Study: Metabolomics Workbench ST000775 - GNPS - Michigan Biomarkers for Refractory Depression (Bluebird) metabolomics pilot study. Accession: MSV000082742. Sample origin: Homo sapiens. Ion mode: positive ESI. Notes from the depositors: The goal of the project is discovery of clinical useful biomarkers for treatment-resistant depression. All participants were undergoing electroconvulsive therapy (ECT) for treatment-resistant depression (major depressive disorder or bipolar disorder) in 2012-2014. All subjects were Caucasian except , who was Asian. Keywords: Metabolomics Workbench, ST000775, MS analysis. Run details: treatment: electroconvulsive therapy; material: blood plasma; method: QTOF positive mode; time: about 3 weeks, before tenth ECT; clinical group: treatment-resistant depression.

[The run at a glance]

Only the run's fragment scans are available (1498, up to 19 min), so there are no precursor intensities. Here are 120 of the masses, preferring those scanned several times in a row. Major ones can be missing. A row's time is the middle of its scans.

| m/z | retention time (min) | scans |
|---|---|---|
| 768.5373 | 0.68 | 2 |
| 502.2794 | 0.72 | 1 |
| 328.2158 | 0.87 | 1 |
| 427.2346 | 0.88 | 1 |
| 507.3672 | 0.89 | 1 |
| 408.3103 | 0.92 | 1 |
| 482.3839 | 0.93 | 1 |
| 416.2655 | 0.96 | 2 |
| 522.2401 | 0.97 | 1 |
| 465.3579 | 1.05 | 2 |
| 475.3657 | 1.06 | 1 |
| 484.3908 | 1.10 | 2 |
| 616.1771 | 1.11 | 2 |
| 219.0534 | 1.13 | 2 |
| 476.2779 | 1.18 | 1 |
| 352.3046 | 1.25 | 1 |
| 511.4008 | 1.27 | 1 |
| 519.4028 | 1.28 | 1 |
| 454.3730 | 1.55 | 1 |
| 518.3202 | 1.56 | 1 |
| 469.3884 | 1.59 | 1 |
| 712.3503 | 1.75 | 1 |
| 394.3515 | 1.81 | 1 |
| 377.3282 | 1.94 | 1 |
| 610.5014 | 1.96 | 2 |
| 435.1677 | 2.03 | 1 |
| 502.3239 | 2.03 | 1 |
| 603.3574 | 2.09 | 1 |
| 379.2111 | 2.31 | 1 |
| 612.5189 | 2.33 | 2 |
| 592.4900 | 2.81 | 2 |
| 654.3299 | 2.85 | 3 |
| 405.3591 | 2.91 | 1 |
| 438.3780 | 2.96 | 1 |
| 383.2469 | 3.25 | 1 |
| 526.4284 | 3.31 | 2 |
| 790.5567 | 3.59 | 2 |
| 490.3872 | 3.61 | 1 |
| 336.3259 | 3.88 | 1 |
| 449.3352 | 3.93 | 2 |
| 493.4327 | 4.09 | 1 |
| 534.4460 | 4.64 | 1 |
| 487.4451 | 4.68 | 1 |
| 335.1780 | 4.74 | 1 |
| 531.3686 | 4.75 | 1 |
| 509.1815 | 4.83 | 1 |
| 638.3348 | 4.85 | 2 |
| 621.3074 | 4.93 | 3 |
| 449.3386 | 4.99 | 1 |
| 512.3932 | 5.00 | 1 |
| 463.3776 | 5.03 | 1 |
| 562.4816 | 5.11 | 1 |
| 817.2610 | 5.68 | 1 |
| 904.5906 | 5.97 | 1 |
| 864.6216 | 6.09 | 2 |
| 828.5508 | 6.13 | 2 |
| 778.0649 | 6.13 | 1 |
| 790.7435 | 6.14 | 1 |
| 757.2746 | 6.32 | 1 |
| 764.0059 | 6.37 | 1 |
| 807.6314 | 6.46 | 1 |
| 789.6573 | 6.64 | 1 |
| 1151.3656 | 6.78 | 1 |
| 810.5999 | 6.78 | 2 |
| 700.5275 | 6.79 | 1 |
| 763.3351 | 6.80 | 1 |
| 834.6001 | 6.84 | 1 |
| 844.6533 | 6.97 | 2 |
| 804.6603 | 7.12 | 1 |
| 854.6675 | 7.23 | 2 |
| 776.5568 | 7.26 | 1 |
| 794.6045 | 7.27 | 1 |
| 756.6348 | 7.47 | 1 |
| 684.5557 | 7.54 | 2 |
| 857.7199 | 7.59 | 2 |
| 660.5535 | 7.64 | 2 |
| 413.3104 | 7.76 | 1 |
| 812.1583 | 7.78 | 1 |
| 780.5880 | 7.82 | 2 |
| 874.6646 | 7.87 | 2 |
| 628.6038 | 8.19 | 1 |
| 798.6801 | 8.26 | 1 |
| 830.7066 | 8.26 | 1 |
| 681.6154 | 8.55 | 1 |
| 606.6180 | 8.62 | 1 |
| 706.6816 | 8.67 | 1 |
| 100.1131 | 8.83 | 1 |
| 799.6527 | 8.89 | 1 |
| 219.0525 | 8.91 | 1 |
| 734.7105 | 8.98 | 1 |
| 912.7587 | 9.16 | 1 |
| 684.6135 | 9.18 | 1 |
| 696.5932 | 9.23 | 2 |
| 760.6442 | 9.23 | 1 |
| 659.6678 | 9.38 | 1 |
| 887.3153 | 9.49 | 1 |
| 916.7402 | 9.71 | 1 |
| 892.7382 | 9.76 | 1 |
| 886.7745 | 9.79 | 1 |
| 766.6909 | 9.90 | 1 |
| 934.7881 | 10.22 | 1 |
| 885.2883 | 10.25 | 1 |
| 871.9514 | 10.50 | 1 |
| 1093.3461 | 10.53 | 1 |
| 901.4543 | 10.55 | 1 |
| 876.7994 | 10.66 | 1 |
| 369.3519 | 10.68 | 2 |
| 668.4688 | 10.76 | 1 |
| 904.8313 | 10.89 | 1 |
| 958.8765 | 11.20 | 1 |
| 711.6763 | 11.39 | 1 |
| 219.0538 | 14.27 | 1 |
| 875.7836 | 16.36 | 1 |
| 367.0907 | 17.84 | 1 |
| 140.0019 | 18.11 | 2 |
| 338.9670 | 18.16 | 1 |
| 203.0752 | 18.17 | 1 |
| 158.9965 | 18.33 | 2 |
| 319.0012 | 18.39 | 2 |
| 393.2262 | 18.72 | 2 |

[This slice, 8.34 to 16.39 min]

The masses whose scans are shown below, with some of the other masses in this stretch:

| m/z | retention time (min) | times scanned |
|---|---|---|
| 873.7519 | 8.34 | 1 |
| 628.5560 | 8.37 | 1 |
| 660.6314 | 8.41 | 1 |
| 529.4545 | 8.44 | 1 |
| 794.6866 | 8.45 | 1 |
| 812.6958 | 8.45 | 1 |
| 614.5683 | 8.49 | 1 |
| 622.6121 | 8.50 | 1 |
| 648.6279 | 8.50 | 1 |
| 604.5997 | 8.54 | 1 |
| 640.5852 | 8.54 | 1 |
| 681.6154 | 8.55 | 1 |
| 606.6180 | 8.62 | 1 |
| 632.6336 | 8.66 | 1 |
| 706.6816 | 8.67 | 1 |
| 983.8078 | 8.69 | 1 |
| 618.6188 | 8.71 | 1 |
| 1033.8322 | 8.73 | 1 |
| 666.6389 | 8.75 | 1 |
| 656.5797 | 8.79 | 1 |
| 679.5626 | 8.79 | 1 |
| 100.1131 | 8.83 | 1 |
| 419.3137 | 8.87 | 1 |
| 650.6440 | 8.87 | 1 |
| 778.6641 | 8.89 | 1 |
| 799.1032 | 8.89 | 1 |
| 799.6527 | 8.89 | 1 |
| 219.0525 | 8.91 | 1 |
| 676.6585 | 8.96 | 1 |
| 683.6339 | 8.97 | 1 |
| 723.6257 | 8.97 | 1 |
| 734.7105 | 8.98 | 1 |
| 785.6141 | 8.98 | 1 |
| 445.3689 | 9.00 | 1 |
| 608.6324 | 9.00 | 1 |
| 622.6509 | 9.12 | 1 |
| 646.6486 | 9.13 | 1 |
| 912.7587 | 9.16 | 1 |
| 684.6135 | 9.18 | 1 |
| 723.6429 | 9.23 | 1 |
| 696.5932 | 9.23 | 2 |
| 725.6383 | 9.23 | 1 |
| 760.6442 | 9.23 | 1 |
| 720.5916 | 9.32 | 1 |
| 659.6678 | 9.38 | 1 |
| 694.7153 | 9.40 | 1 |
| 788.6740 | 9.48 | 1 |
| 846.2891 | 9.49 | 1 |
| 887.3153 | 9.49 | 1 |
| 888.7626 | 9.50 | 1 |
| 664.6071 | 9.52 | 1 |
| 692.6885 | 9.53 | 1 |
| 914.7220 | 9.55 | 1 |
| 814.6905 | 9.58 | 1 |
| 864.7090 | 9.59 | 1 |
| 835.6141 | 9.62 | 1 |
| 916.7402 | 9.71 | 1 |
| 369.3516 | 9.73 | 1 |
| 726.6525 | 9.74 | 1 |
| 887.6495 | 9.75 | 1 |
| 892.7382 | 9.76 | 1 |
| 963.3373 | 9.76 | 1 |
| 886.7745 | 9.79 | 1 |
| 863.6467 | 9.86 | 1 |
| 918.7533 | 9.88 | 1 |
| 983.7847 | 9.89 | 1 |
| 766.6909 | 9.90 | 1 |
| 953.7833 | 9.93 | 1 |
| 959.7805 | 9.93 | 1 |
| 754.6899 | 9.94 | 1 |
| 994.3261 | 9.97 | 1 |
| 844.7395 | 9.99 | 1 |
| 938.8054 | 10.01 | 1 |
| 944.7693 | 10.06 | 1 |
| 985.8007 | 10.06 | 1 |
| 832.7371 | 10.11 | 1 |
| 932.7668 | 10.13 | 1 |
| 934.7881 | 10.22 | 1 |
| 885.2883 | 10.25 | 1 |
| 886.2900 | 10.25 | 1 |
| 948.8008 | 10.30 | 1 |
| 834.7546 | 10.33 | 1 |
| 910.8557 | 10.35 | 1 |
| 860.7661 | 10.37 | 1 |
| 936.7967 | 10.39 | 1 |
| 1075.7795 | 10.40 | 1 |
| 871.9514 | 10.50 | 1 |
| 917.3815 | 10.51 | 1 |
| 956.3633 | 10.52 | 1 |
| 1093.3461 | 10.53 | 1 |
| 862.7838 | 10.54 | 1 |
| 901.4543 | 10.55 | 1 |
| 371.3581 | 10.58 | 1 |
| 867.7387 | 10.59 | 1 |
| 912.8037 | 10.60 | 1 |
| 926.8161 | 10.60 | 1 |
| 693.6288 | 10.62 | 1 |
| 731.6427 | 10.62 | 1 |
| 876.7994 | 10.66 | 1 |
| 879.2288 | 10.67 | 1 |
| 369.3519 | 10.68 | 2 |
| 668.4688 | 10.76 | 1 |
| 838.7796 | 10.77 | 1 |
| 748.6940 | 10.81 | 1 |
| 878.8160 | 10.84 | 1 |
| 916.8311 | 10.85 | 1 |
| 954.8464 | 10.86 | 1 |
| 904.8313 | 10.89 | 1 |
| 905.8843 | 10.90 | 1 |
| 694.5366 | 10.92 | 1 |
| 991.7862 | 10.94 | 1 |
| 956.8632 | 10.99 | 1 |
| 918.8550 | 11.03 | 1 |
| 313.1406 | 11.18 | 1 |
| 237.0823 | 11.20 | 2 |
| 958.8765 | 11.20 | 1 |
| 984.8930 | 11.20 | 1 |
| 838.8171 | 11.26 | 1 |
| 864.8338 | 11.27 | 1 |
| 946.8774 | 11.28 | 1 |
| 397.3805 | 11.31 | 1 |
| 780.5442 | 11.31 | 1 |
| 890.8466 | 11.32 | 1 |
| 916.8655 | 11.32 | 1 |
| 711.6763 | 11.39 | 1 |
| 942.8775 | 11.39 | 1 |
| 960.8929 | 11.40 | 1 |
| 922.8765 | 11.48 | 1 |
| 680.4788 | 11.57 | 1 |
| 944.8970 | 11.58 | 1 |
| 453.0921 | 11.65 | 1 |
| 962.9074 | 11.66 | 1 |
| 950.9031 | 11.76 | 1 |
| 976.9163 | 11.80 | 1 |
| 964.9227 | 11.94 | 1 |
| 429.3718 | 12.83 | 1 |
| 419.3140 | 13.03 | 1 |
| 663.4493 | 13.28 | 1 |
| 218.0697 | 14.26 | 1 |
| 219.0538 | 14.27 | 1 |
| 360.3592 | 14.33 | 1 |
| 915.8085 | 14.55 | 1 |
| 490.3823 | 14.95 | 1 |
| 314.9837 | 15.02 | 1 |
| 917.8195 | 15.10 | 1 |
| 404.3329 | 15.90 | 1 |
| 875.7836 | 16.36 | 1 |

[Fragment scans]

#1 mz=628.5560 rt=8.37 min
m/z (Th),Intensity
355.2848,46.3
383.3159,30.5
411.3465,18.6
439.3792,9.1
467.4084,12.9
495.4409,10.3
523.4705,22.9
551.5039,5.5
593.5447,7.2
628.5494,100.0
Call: C37H74NO6+; most likely C37H70O6 as [M+NH4]+. No structure assigned. Likely class: Glycerolipids.
Peaks:
355.2848: C21H39O4+
383.3159: C23H43O4+
411.3465: C25H47O4+
439.3792: C27H51O4+ loss of C10H23NO2
467.4084: C29H55O4+ loss of C8H19NO2
495.4409: C31H59O4+ loss of C6H15NO2
523.4705: C33H63O4+ loss of C4H11NO2
551.5039: C35H67O4+ loss of C2H7NO2
628.5494: C37H74NO6+ precursor

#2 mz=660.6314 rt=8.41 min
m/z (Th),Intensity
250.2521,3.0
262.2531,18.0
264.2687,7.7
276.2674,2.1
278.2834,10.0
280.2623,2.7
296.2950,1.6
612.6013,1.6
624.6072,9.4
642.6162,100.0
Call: C43H82NO3+; most likely C43H81NO3 as [M+H]+. No structure assigned. Likely class: Sphingolipids.
Peaks:
262.2531: C18H32N+
264.2687: C18H34N+
278.2834: C19H36N+
624.6072: C43H78NO+ loss of 2 H2O
642.6162: C43H80NO2+ loss of H2O

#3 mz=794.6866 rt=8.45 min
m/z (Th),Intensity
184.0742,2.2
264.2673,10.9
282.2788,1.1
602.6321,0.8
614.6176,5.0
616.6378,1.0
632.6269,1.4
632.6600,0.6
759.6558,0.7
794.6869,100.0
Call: C48H92NO7+; most likely C48H93NO8 as [M+H-H2O]+. No structure assigned.
Peaks:
264.2673: C18H34N+
282.2788: C18H36NO+
616.6378: C42H82NO+ loss of C6H10O6
632.6269: C46H80+•
759.6558: C48H87O6+ loss of H2O + NH3
794.6869: C48H92NO7+ precursor

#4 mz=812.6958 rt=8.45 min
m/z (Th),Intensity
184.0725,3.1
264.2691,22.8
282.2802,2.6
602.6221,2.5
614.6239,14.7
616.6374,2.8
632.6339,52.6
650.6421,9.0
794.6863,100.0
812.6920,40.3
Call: Appears at about the same time as scan 3, and together they fit one molecule, C48H93NO8, as [M+H-H2O]+ there and [M+H]+ here. That would make the ion C48H94NO8+.
Peaks:
264.2691: C18H34N+
614.6239: C42H80NO+ loss of C6H14O7
632.6339: C42H82NO2+ loss of C6H12O6
650.6421: C42H84NO3+ loss of C6H10O5
794.6863: C48H92NO7+ loss of H2O
812.6920: C48H94NO8+ precursor

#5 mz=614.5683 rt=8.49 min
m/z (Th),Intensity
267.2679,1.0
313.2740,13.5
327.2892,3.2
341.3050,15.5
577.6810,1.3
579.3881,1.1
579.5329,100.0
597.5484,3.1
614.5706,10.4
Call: Tentative: DG 16:0_18:0 (C37H72O5, [M+NH4]+). The spectrum gives chain length, not branching or attachment site. Belongs to diacylglycerol.
Peaks:
267.2679: C18H35O+
313.2740: C19H37O3+
327.2892: C20H39O3+
341.3050: C21H41O3+
579.5329: C37H71O4+ loss of H2O + NH3
614.5706: C37H76NO5+ precursor

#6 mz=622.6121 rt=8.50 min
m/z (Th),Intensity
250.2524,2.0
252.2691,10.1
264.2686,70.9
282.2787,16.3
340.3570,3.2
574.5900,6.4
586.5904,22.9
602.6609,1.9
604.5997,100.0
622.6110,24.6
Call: [M+H]+ of Cer 18:1;O2/22:0, C40H79NO3 (rule-based lipid annotation).
Peaks:
252.2691: C17H34N+
264.2686: C18H34N+
282.2787: C18H36NO+
574.5900: C39H76NO+ loss of CH4O2
586.5904: C40H76NO+ loss of 2 H2O
604.5997: C40H78NO2+ loss of H2O
622.6110: C40H80NO3+ precursor

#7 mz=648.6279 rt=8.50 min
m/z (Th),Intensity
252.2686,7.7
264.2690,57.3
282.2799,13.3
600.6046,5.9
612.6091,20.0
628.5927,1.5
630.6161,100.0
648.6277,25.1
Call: [M+H]+ of Cer 18:1;O2/24:1, C42H81NO3 (rule-based lipid annotation). Double-bond positions are not determined.
Peaks:
252.2686: C17H34N+
264.2690: C18H34N+
282.2799: C18H36NO+
600.6046: C41H78NO+ loss of CH4O2
612.6091: C42H78NO+ loss of 2 H2O
630.6161: C42H80NO2+ loss of H2O
648.6277: C42H82NO3+ precursor

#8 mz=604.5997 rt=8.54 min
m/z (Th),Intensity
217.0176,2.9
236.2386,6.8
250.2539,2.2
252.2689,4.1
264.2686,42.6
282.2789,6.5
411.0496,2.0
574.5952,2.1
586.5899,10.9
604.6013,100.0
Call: Elutes with scan 6, and together they fit one molecule, C40H79NO3, as [M+H]+ there and [M+H-H2O]+ here. That would make the ion C40H78NO2+.
Peaks:
236.2386: C16H30N+
250.2539: C17H32N+
252.2689: C17H34N+
264.2686: C18H34N+
282.2789: C18H36NO+
574.5952: C39H76NO+ loss of CH2O
586.5899: C40H76NO+ loss of H2O
604.6013: C40H78NO2+ precursor

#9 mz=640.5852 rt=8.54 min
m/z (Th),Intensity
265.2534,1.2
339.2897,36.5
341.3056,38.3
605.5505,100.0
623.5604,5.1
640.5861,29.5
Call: DG 18:0_18:1, C39H74O5, [M+NH4]+; diacylglycerol by its class-specific fragments. Chain lengths come from the fragments; sn-positions and double-bond positions are open.
Peaks:
339.2897: C21H39O3+
341.3056: C21H41O3+
605.5505: C39H73O4+ loss of H2O + NH3
623.5604: C39H75O5+ loss of NH3
640.5861: C39H78NO5+ precursor

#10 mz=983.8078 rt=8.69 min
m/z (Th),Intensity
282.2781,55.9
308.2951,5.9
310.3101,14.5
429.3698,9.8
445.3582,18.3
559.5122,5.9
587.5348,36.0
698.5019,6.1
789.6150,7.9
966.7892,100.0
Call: Ion formula probably C57H112N2O8P+.
Peaks:
282.2781: C18H36NO+
308.2951: C20H38NO+
310.3101: C20H40NO+
429.3698: C24H49N2O4+
789.6150: C43H86N2O8P+ loss of C14H26
966.7892: C57H109NO8P+ loss of NH3
Candidates for C57H108NO8P [M+NH4]+, with the chance of each:
CCCCCC=CCC=CCC=CCCCCCCC(=O)OC(COCCCCCCCCCCCCCCCC)COP(=O)(O)OCCNC(=O)CCCCCCCCCCCCCCC: 0.06
CCCCCC=CCC=CCC=CCCCCCCCCC(=O)OC(COCCCCCCCCCCCCCC)COP(=O)(O)OCCNC(=O)CCCCCCCCCCCCCCC: 0.06
CCCCCC=CCC=CCC=CCCCCC(=O)OC(COCCCCCCCCCCCCCCCCCC)COP(=O)(O)OCCNC(=O)CCCCCCCCCCCCCCC: 0.05
something else: 0.83

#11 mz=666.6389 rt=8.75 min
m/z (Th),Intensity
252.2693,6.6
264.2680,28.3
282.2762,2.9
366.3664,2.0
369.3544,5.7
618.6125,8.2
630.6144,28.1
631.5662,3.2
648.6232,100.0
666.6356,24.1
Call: Ion formula probably C42H84NO4+. This spectrum alone may not be enough to confirm it.

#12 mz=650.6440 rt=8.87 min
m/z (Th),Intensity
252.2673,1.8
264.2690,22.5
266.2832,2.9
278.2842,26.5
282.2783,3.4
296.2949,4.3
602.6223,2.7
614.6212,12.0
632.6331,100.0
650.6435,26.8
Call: Tentatively the lipid Cer 42:1;O2 (C42H83NO3, [M+H]+).
Peaks:
264.2690: C18H34N+
278.2842: C19H36N+
296.2949: C19H38NO+
614.6212: C42H80NO+ loss of 2 H2O
632.6331: C42H82NO2+ loss of H2O
650.6435: C42H84NO3+ precursor

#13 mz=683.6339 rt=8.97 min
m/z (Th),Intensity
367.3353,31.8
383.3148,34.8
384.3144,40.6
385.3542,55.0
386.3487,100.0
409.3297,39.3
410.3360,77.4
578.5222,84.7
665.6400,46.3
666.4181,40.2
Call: Ion formula probably C41H83N2O5+. Another ion of the same compound would help confirm this.

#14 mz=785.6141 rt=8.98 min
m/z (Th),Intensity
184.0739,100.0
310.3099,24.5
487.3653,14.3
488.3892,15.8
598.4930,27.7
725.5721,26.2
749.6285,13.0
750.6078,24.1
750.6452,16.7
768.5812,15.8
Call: Probably PC O-36:4, C44H82NO7P, as [M+NH4]+.
Peaks:
184.0739: C5H15NO4P+
310.3099: C20H40NO+
488.3892: C27H55NO4P+
725.5721: C42H80NO6P+•

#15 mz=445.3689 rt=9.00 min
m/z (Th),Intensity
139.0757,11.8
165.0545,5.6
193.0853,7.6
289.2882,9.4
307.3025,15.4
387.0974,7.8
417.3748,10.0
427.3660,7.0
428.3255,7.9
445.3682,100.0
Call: Losses from the precursor: CO to 417.3748.

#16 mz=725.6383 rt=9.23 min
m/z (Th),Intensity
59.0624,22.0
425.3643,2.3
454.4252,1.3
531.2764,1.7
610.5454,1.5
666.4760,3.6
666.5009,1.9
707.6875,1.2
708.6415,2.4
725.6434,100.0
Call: Ion formula C43H85N2O6+; adduct and structure open. Another ion of the same compound would help confirm this.

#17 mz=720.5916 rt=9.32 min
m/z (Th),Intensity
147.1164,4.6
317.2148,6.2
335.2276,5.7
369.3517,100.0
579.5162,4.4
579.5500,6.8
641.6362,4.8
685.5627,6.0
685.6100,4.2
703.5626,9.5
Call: [M+NH4]+ of C47H74O4; best candidate, uncertain: CCCCCC(O)C=CC1C(=O)C=CC1CC=CCCCC(=O)OC1CCC2(C)C(=CCC3C2CCC2(C)C(C(C)CCCC(C)C)CCC32)C1. Likely class: Steroids and steroid derivatives.
Peaks:
147.1164: C11H15+
369.3517: C27H45+
579.5162: C40H67O2+ loss of C7H11NO2
579.5500: C41H71O+ loss of C6H7NO3
703.5626: C47H75O4+ loss of NH3
Candidates for C47H74O4 [M+NH4]+, with the chance of each:
CCCCCC(O)C=CC1C(=O)C=CC1CC=CCCCC(=O)OC1CCC2(C)C(=CCC3C2CCC2(C)C(C(C)CCCC(C)C)CCC32)C1: 0.59
something else: 0.41

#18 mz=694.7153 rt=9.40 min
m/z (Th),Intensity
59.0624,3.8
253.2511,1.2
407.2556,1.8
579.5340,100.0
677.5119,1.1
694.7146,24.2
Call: Likely inorganic or metal-containing ion.

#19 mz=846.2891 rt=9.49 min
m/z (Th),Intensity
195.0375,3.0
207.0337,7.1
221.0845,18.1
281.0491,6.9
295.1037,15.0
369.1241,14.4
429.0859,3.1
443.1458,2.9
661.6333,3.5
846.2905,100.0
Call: Likely siloxane background ion.

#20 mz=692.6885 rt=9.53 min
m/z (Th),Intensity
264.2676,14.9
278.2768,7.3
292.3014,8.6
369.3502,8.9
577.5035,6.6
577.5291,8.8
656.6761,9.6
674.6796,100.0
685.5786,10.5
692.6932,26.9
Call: Ranked ion formulas (unconfirmed): C45H90NO3+ 0.96. If right, neutral C45H89NO3, [M+H]+. If C45H90NO3+: peaks explained: 674.6796 C45H88NO2+, 656.6761 C45H86NO+, 369.3502 C27H45+, 292.3014 C20H38N+, 264.2676 C18H34N+. Losses from the precursor: H2O to 674.6796.

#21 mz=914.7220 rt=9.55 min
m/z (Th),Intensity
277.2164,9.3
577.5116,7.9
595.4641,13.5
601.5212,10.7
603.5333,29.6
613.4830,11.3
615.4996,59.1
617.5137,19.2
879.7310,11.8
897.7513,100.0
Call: Ion formula probably C59H96NO6+.
Peaks:
277.2164: C18H29O2+
595.4641: C38H61NO4+•
601.5212: C39H69O4+
603.5333: C39H71O4+
613.4830: C39H65O5+
615.4996: C39H67O5+
617.5137: C39H69O5+

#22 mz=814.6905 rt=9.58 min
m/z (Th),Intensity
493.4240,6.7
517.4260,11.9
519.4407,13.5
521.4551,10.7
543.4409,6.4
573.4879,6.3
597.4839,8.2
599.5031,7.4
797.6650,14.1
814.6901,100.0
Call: [M+NH4]+ of TG 48:5, C51H88O6 (rule-based lipid annotation). Only the total of carbons and double bonds is known.
Peaks:
493.4240: C31H57O4+
517.4260: C33H57O4+
519.4407: C33H59O4+
521.4551: C33H61O4+
543.4409: C35H59O4+
573.4879: C37H65O4+
599.5031: C39H67O4+
797.6650: C51H89O6+ loss of NH3
814.6901: C51H92NO6+ precursor

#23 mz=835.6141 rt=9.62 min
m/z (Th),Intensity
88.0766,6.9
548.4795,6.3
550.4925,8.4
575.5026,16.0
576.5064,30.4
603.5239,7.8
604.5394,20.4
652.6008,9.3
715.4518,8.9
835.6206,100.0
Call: Appears at about the same time as scan 22, and the two masses fit one molecule, C51H88O6, as [M+NH4]+ there and [M+K]+ here. So this ion is probably C51H88KO6+.
Peaks:
548.4795: C35H64O4+•
575.5026: C37H67O4+
576.5064: C39H69K+•
603.5239: C41H72K+
835.6206: C51H88KO6+ precursor

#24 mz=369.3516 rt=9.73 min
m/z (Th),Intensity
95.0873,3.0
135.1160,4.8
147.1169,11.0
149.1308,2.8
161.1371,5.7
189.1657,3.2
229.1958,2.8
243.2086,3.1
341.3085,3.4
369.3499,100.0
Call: Ion formula C27H45+; adduct and structure open.

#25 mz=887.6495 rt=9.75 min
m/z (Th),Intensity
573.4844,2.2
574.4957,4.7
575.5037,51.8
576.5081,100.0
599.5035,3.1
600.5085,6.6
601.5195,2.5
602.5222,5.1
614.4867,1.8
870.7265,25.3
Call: Ion formula probably C55H92KO6+. Another ion of the same compound would help confirm this.
Peaks:
575.5037: C37H67O4+

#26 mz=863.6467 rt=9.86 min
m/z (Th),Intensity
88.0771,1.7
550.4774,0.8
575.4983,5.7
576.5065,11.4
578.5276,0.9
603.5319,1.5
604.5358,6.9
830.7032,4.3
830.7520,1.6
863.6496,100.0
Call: Ion formula probably C53H92KO6+.
Peaks:
575.4983: C39H68K+
576.5065: C39H69K+•
604.5358: C41H73K+•
863.6496: C53H92KO6+ precursor

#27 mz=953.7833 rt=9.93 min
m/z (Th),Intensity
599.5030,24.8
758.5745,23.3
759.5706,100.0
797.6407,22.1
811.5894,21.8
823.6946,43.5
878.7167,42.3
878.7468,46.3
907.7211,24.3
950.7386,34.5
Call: Ion formula probably C59H105N2O7+. Another ion of the same compound would help confirm this.
Peaks:
797.6407: C49H85N2O6+ loss of C10H20O
878.7167: C55H94N2O6+•
878.7468: C56H98N2O5+•
907.7211: C57H97NO7+•

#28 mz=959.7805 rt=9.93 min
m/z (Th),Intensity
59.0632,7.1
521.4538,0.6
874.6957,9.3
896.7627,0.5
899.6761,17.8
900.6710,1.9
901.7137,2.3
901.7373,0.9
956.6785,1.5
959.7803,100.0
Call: Ion formula C61H103N2O6+; adduct and structure open. Another ion of the same compound would help confirm this.

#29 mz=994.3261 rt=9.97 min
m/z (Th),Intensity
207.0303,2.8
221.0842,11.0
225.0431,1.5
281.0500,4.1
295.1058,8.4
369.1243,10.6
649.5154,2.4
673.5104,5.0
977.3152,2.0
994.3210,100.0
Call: Likely siloxane background ion.

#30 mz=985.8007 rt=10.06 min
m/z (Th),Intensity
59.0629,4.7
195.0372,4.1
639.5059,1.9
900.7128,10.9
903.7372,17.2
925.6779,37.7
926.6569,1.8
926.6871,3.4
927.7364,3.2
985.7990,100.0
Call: Ion formula probably C63H105N2O6+. Another ion of the same compound would help confirm this.

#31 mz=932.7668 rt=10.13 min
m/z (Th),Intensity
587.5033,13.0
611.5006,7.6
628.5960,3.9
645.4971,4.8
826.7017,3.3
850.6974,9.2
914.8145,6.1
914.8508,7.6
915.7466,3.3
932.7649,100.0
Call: Ion formula probably C60H102NO6+. Likely class: Glycerolipids.
Peaks:
587.5033: C38H67O4+
611.5006: C40H67O4+
628.5960: C46H76+•
645.4971: C39H67NO6+•
826.7017: C53H94O6+•
850.6974: C54H92NO6+ loss of C6H10
915.7466: C60H99O6+ loss of NH3
932.7649: C60H102NO6+ precursor

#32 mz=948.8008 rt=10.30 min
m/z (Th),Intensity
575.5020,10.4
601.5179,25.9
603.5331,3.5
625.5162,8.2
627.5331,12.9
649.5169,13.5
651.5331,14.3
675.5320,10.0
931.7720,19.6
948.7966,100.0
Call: Lipid: TG 58:8 (C61H102O6, [M+NH4]+). Sum composition; the individual chains are not resolved.
Peaks:
575.5020: C37H67O4+
601.5179: C39H69O4+
603.5331: C39H71O4+
625.5162: C41H69O4+
627.5331: C41H71O4+
649.5169: C43H69O4+
651.5331: C43H71O4+
675.5320: C45H71O4+
931.7720: C61H103O6+ loss of NH3
948.7966: C61H106NO6+ precursor

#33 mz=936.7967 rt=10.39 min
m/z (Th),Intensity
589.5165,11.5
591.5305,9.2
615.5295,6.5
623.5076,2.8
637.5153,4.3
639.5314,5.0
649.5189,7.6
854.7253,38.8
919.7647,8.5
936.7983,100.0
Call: Ion formula C60H106NO6+; adduct and structure open. Likely class: Glycerolipids.
Peaks:
589.5165: C38H69O4+
623.5076: C41H67O4+
639.5314: C42H71O4+
649.5189: C43H69O4+
854.7253: C54H96NO6+ loss of C6H10
936.7983: C60H106NO6+ precursor

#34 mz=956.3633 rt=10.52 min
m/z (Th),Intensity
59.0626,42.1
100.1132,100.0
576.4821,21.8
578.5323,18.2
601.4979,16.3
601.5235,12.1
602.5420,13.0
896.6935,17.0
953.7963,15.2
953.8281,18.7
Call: Fragments with one fitting formula: 100.1132 C6H14N+.

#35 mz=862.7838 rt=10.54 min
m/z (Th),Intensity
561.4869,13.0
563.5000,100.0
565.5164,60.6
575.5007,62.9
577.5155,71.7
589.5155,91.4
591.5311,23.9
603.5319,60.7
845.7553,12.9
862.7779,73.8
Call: [M+NH4]+ of TG 51:2, C54H100O6 (rule-based lipid annotation).
Peaks:
561.4869: C36H65O4+
565.5164: C36H69O4+
575.5007: C37H67O4+
603.5319: C39H71O4+
845.7553: C54H101O6+ loss of NH3
862.7779: C54H104NO6+ precursor

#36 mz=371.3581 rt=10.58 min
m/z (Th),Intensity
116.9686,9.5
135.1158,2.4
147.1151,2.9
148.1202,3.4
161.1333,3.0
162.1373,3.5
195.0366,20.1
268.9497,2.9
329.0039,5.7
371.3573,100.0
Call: Ion formula probably C27H45+. What was isolated is the M+2 isotope of that ion.

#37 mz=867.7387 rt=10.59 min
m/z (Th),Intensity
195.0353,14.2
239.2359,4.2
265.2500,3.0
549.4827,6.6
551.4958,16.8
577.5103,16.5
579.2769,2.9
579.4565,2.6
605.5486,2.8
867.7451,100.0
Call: Elutes with scan 35, and together they fit one molecule, C54H100O6, as [M+NH4]+ there and [M+Na]+ here. The ion is then C54H100NaO6+.

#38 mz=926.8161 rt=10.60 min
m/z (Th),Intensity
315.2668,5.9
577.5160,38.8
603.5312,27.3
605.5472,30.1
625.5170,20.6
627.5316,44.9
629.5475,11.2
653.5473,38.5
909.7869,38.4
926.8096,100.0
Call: Lipid: TG 56:5 (C59H104O6, [M+NH4]+). Only the total of carbons and double bonds is known.
Peaks:
315.2668: C22H35O+
577.5160: C37H69O4+
605.5472: C39H73O4+
625.5170: C41H69O4+
627.5316: C41H71O4+
629.5475: C41H73O4+
653.5473: C43H73O4+
909.7869: C59H105O6+ loss of NH3
926.8096: C59H108NO6+ precursor

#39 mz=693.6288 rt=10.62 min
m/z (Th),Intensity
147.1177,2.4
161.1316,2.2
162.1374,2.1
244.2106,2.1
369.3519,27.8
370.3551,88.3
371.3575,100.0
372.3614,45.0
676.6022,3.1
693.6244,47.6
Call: Ranked ion formulas (unconfirmed): C46H81N2O2+ 0.74.

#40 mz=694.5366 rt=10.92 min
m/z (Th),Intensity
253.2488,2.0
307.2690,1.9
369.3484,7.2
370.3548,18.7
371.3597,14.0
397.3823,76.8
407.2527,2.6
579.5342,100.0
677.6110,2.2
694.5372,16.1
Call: Ion formula probably C37H77NO8P+. This spectrum alone may not be enough to confirm it.

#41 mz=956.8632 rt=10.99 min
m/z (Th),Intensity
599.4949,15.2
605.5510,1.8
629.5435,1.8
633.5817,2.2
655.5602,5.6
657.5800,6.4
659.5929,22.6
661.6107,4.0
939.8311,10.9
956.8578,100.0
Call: Ion formula C61H114NO6+; adduct and structure open.

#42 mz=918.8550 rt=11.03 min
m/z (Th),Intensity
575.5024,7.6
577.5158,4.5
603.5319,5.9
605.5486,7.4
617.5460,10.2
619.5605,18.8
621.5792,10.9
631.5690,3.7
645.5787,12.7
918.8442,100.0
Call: Ion formula C58H112NO6+; adduct and structure open. Likely class: Glycerolipids.
Peaks:
575.5024: C37H67O4+
577.5158: C37H69O4+
603.5319: C39H71O4+
605.5486: C39H73O4+
621.5792: C40H77O4+
631.5690: C41H75O4+
645.5787: C42H77O4+
918.8442: C58H112NO6+ precursor

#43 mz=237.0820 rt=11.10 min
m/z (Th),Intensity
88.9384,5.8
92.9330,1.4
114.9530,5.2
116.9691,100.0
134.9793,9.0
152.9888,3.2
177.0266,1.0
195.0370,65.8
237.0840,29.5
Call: Likely inorganic or metal-containing ion.

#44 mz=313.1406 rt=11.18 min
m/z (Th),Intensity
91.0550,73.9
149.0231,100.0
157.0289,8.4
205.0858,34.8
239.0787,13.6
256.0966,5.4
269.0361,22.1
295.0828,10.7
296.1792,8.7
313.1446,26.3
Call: Fragments with one fitting formula: 91.0550 C7H7+.

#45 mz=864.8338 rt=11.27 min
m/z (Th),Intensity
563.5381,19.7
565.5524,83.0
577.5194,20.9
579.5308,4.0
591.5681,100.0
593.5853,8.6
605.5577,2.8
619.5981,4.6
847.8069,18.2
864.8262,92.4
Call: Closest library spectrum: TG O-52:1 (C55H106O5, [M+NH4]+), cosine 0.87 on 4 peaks; too weak to name it. Losses from the precursor: NH3 to 847.8069.

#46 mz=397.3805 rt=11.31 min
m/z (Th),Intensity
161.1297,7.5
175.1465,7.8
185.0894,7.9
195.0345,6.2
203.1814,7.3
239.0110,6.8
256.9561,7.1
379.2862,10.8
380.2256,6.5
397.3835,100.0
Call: No confident match or formula.

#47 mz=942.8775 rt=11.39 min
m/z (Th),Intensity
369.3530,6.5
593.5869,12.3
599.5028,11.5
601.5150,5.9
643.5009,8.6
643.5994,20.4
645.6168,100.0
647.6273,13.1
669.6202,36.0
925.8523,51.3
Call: Ion formula probably C61H116NO5+.
Peaks:
369.3530: C27H45+
593.5869: C39H77O3+
643.5994: C43H79O3+
645.6168: C43H81O3+
669.6202: C45H81O3+

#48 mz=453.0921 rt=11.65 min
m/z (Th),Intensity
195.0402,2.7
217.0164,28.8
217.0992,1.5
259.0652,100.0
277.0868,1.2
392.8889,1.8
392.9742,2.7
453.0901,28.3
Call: Ranked ion formulas (unconfirmed): C17H22N2NaO9S+ 0.11.

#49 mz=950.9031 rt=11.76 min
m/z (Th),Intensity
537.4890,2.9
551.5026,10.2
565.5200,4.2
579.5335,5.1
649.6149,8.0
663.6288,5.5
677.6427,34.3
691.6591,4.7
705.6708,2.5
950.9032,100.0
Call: Tentative: TG 57:0 (C60H116O6, [M+NH4]+). Sum composition; the individual chains are not resolved. Belongs to triacylglycerol.
Peaks:
537.4890: C34H65O4+
551.5026: C35H67O4+
565.5200: C36H69O4+
579.5335: C37H71O4+
649.6149: C42H81O4+
663.6288: C43H83O4+
677.6427: C44H85O4+
691.6591: C45H87O4+
950.9032: C60H120NO6+ precursor

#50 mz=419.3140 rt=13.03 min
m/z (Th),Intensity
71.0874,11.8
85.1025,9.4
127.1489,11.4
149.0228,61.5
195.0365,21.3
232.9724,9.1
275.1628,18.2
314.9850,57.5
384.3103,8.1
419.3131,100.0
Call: [M+H]+ of C26H42O4; probably Diisononyl phthalate, CC(C)CCCCCCOC(=O)c1ccccc1C(=O)OCCCCCCC(C)C or a near isomer.

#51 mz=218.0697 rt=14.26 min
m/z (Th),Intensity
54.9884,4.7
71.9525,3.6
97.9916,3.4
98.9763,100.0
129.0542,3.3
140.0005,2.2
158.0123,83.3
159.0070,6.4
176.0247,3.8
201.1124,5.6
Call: Reads as calcium adduct ion (CaC7H16NO4+).

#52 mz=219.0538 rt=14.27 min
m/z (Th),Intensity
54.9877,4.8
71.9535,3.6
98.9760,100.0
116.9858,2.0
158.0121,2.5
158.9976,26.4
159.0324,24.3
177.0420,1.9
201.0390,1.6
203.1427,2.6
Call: Likely metal adduct ion.

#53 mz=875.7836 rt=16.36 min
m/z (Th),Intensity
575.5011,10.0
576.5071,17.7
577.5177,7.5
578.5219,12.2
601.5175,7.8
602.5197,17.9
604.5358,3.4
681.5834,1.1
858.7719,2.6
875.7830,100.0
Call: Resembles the [M+NH4]+ spectrum of TG 50:3 (m/z 846.7545); the precursor differs by +CH3N. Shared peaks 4, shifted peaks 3. Formula C54H99NO6, [M+NH4]+. The link is tentative.

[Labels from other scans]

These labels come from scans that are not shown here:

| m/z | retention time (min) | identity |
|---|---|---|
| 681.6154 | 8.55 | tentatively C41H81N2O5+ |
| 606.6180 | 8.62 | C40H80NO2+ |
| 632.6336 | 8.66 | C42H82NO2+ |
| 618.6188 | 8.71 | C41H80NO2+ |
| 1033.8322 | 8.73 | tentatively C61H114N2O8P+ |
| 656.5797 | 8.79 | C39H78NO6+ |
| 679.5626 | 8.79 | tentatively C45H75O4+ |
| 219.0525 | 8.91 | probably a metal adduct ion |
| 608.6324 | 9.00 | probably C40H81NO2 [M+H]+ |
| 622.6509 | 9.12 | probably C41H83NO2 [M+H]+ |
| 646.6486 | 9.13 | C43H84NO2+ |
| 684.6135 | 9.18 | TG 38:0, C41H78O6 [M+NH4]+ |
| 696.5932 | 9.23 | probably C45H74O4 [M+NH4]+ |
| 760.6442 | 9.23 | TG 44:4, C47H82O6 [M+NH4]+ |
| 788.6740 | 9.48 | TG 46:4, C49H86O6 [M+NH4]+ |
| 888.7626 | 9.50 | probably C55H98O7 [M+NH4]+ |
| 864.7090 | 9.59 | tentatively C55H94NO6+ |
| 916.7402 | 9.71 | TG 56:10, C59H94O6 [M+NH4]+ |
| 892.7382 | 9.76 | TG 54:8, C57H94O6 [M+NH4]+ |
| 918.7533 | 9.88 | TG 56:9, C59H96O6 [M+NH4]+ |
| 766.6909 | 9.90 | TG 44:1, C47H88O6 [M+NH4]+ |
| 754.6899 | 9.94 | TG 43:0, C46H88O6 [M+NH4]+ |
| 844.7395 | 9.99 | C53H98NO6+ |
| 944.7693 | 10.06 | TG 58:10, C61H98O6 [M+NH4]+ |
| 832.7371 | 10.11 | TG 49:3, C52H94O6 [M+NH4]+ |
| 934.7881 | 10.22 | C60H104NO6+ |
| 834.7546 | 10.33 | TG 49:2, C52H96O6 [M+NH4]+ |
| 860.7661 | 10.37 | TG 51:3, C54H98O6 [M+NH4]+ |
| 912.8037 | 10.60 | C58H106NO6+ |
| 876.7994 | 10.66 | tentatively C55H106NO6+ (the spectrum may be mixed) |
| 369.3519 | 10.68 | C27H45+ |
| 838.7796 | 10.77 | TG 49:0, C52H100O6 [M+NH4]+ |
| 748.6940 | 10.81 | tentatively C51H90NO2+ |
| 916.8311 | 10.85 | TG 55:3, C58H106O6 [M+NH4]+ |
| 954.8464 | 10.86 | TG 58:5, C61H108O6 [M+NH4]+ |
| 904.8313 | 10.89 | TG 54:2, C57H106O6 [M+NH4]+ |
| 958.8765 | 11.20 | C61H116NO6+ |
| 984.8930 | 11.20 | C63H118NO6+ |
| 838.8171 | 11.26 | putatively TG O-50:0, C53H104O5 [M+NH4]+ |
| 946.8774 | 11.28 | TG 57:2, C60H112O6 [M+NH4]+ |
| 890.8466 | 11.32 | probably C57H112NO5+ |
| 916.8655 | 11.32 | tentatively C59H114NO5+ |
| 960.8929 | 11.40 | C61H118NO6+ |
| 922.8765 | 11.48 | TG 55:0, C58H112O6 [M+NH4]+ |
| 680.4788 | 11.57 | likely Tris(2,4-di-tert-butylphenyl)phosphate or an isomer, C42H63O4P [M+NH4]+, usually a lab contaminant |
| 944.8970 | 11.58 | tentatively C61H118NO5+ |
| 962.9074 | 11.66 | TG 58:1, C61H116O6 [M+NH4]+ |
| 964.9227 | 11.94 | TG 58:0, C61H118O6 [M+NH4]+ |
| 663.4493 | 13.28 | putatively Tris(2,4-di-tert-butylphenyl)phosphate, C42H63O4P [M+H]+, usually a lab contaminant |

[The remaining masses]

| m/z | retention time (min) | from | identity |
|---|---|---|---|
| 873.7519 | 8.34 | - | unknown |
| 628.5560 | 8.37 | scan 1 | probably C37H70O6 [M+NH4]+ |
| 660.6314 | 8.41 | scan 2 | probably C43H81NO3 [M+H]+ |
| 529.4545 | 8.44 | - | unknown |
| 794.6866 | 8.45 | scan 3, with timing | probably [M+H-H2O]+ of the molecule that gives 812.6958 (C48H93NO8) |
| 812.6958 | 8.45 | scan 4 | probably C48H93NO8 [M+H]+ |
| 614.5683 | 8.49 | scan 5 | tentatively DG 16:0_18:0 or an isomer, C37H72O5 [M+NH4]+ |
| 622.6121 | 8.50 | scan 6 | Cer 18:1;O2/22:0, C40H79NO3 [M+H]+ |
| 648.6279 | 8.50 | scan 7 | Cer 18:1;O2/24:1, C42H81NO3 [M+H]+ |
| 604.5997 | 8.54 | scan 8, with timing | probably [M+H-H2O]+ of the molecule that gives 622.6121 (Cer 18:1;O2/22:0) |
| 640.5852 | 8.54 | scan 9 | DG 18:0_18:1, C39H74O5 [M+NH4]+ |
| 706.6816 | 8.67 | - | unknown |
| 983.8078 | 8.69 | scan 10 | tentatively C57H112N2O8P+ |
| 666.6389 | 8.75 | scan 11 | tentatively C42H84NO4+ |
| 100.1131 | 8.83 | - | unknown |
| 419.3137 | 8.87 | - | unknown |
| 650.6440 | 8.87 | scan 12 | tentatively Cer 42:1;O2, C42H83NO3 [M+H]+ |
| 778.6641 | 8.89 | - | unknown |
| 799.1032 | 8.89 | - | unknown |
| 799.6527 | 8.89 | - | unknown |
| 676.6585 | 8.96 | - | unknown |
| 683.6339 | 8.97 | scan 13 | tentatively C41H83N2O5+ |
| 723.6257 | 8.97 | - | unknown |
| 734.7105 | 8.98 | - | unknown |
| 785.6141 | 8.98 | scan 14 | likely PC O-36:4, C44H82NO7P [M+NH4]+ |
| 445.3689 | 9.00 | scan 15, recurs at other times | unknown (perhaps background, or a peak's tail) |
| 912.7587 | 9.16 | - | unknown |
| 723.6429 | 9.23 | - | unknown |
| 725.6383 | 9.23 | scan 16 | probably C43H85N2O6+ |
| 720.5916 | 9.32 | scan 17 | tentatively CCCCCC(O)C=CC1C(=O)C=CC1CC=CCCCC(=O)OC1CCC2(C)C(=CCC3C2CCC2(C)C(C(C)CCCC(C)C)CCC32)C1, C47H74O4 [M+NH4]+ |
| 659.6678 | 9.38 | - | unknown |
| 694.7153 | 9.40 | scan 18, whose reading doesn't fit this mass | unknown |
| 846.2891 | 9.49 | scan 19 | probably a siloxane background ion |
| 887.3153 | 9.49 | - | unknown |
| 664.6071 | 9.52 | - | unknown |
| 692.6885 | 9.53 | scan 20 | unknown |
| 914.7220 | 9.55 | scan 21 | tentatively C59H96NO6+ |
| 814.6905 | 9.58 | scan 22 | TG 48:5, C51H88O6 [M+NH4]+ |
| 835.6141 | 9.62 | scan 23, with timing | probably [M+K]+ of the molecule that gives 814.6905 (TG 48:5) |
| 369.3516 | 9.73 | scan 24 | probably C27H45+ |
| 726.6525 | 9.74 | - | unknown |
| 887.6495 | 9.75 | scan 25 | tentatively C55H92KO6+ |
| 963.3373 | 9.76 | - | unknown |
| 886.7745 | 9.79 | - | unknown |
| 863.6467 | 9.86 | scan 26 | tentatively C53H92KO6+ |
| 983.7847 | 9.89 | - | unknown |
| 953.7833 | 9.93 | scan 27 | tentatively C59H105N2O7+ |
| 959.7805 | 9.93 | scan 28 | probably C61H103N2O6+ |
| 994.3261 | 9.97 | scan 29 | probably a siloxane background ion |
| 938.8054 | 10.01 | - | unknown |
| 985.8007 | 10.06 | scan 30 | tentatively C63H105N2O6+ |
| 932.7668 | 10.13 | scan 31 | tentatively C60H102NO6+ |
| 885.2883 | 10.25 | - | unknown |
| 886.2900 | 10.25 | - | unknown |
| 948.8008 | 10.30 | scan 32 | TG 58:8, C61H102O6 [M+NH4]+ |
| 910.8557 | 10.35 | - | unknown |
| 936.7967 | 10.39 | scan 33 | C60H106NO6+ |
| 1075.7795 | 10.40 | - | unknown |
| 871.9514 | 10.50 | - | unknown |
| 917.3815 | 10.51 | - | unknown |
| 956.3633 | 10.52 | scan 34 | unknown |
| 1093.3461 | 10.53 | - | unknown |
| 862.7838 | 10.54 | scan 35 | TG 51:2, C54H100O6 [M+NH4]+ |
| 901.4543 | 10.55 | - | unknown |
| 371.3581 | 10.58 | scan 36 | perhaps an isotope peak of C27H45+ |
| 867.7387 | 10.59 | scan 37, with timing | probably [M+Na]+ of the molecule that gives 862.7838 (TG 51:2) |
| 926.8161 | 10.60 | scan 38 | TG 56:5, C59H104O6 [M+NH4]+ |
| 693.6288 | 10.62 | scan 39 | unknown |
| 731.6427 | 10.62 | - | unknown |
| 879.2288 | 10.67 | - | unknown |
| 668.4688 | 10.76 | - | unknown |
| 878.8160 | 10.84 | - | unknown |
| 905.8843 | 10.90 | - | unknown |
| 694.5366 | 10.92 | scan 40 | tentatively C37H77NO8P+ |
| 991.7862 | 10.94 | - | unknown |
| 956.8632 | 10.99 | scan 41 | probably C61H114NO6+ |
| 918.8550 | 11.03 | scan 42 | C58H112NO6+ |
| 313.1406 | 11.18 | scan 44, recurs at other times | unknown (perhaps background, or a peak's tail) |
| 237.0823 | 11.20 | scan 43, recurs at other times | probably an inorganic or metal-containing ion (perhaps background, or a peak's tail) |
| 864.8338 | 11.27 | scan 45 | unknown |
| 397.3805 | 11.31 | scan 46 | unknown |
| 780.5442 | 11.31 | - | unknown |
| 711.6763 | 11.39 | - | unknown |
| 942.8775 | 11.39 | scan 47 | tentatively C61H116NO5+ |
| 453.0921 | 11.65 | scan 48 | unknown |
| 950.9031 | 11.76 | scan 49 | tentatively TG 57:0 or an isomer, C60H116O6 [M+NH4]+ |
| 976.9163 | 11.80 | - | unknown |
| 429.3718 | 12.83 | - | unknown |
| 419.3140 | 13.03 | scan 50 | likely Diisononyl phthalate or an isomer, C26H42O4 [M+H]+, usually a lab contaminant |
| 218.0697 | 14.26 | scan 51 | probably a calcium adduct ion |
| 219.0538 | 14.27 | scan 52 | probably a metal adduct ion |
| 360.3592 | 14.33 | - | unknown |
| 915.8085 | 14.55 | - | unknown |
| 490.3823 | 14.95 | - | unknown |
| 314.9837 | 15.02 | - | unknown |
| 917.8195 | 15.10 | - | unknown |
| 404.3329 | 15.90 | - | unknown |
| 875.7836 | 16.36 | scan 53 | probably C54H99NO6 [M+NH4]+ |

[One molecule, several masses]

- At 8.45 min, 2 masses probably come from one molecule, C48H93NO8: 812.6958 [M+H]+ and 794.6866 [M+H-H2O]+.
- At 8.50 min, 2 masses probably come from one molecule, Cer 18:1;O2/22:0 (C40H79NO3): 622.6121 [M+H]+ and 604.5997 [M+H-H2O]+.
- At 9.58 min, 2 masses probably come from one molecule, TG 48:5 (C51H88O6): 814.6905 [M+NH4]+ and 835.6141 [M+K]+.
- At 10.54 min, 2 masses probably come from one molecule, TG 51:2 (C54H100O6): 862.7838 [M+NH4]+ and 867.7387 [M+Na]+.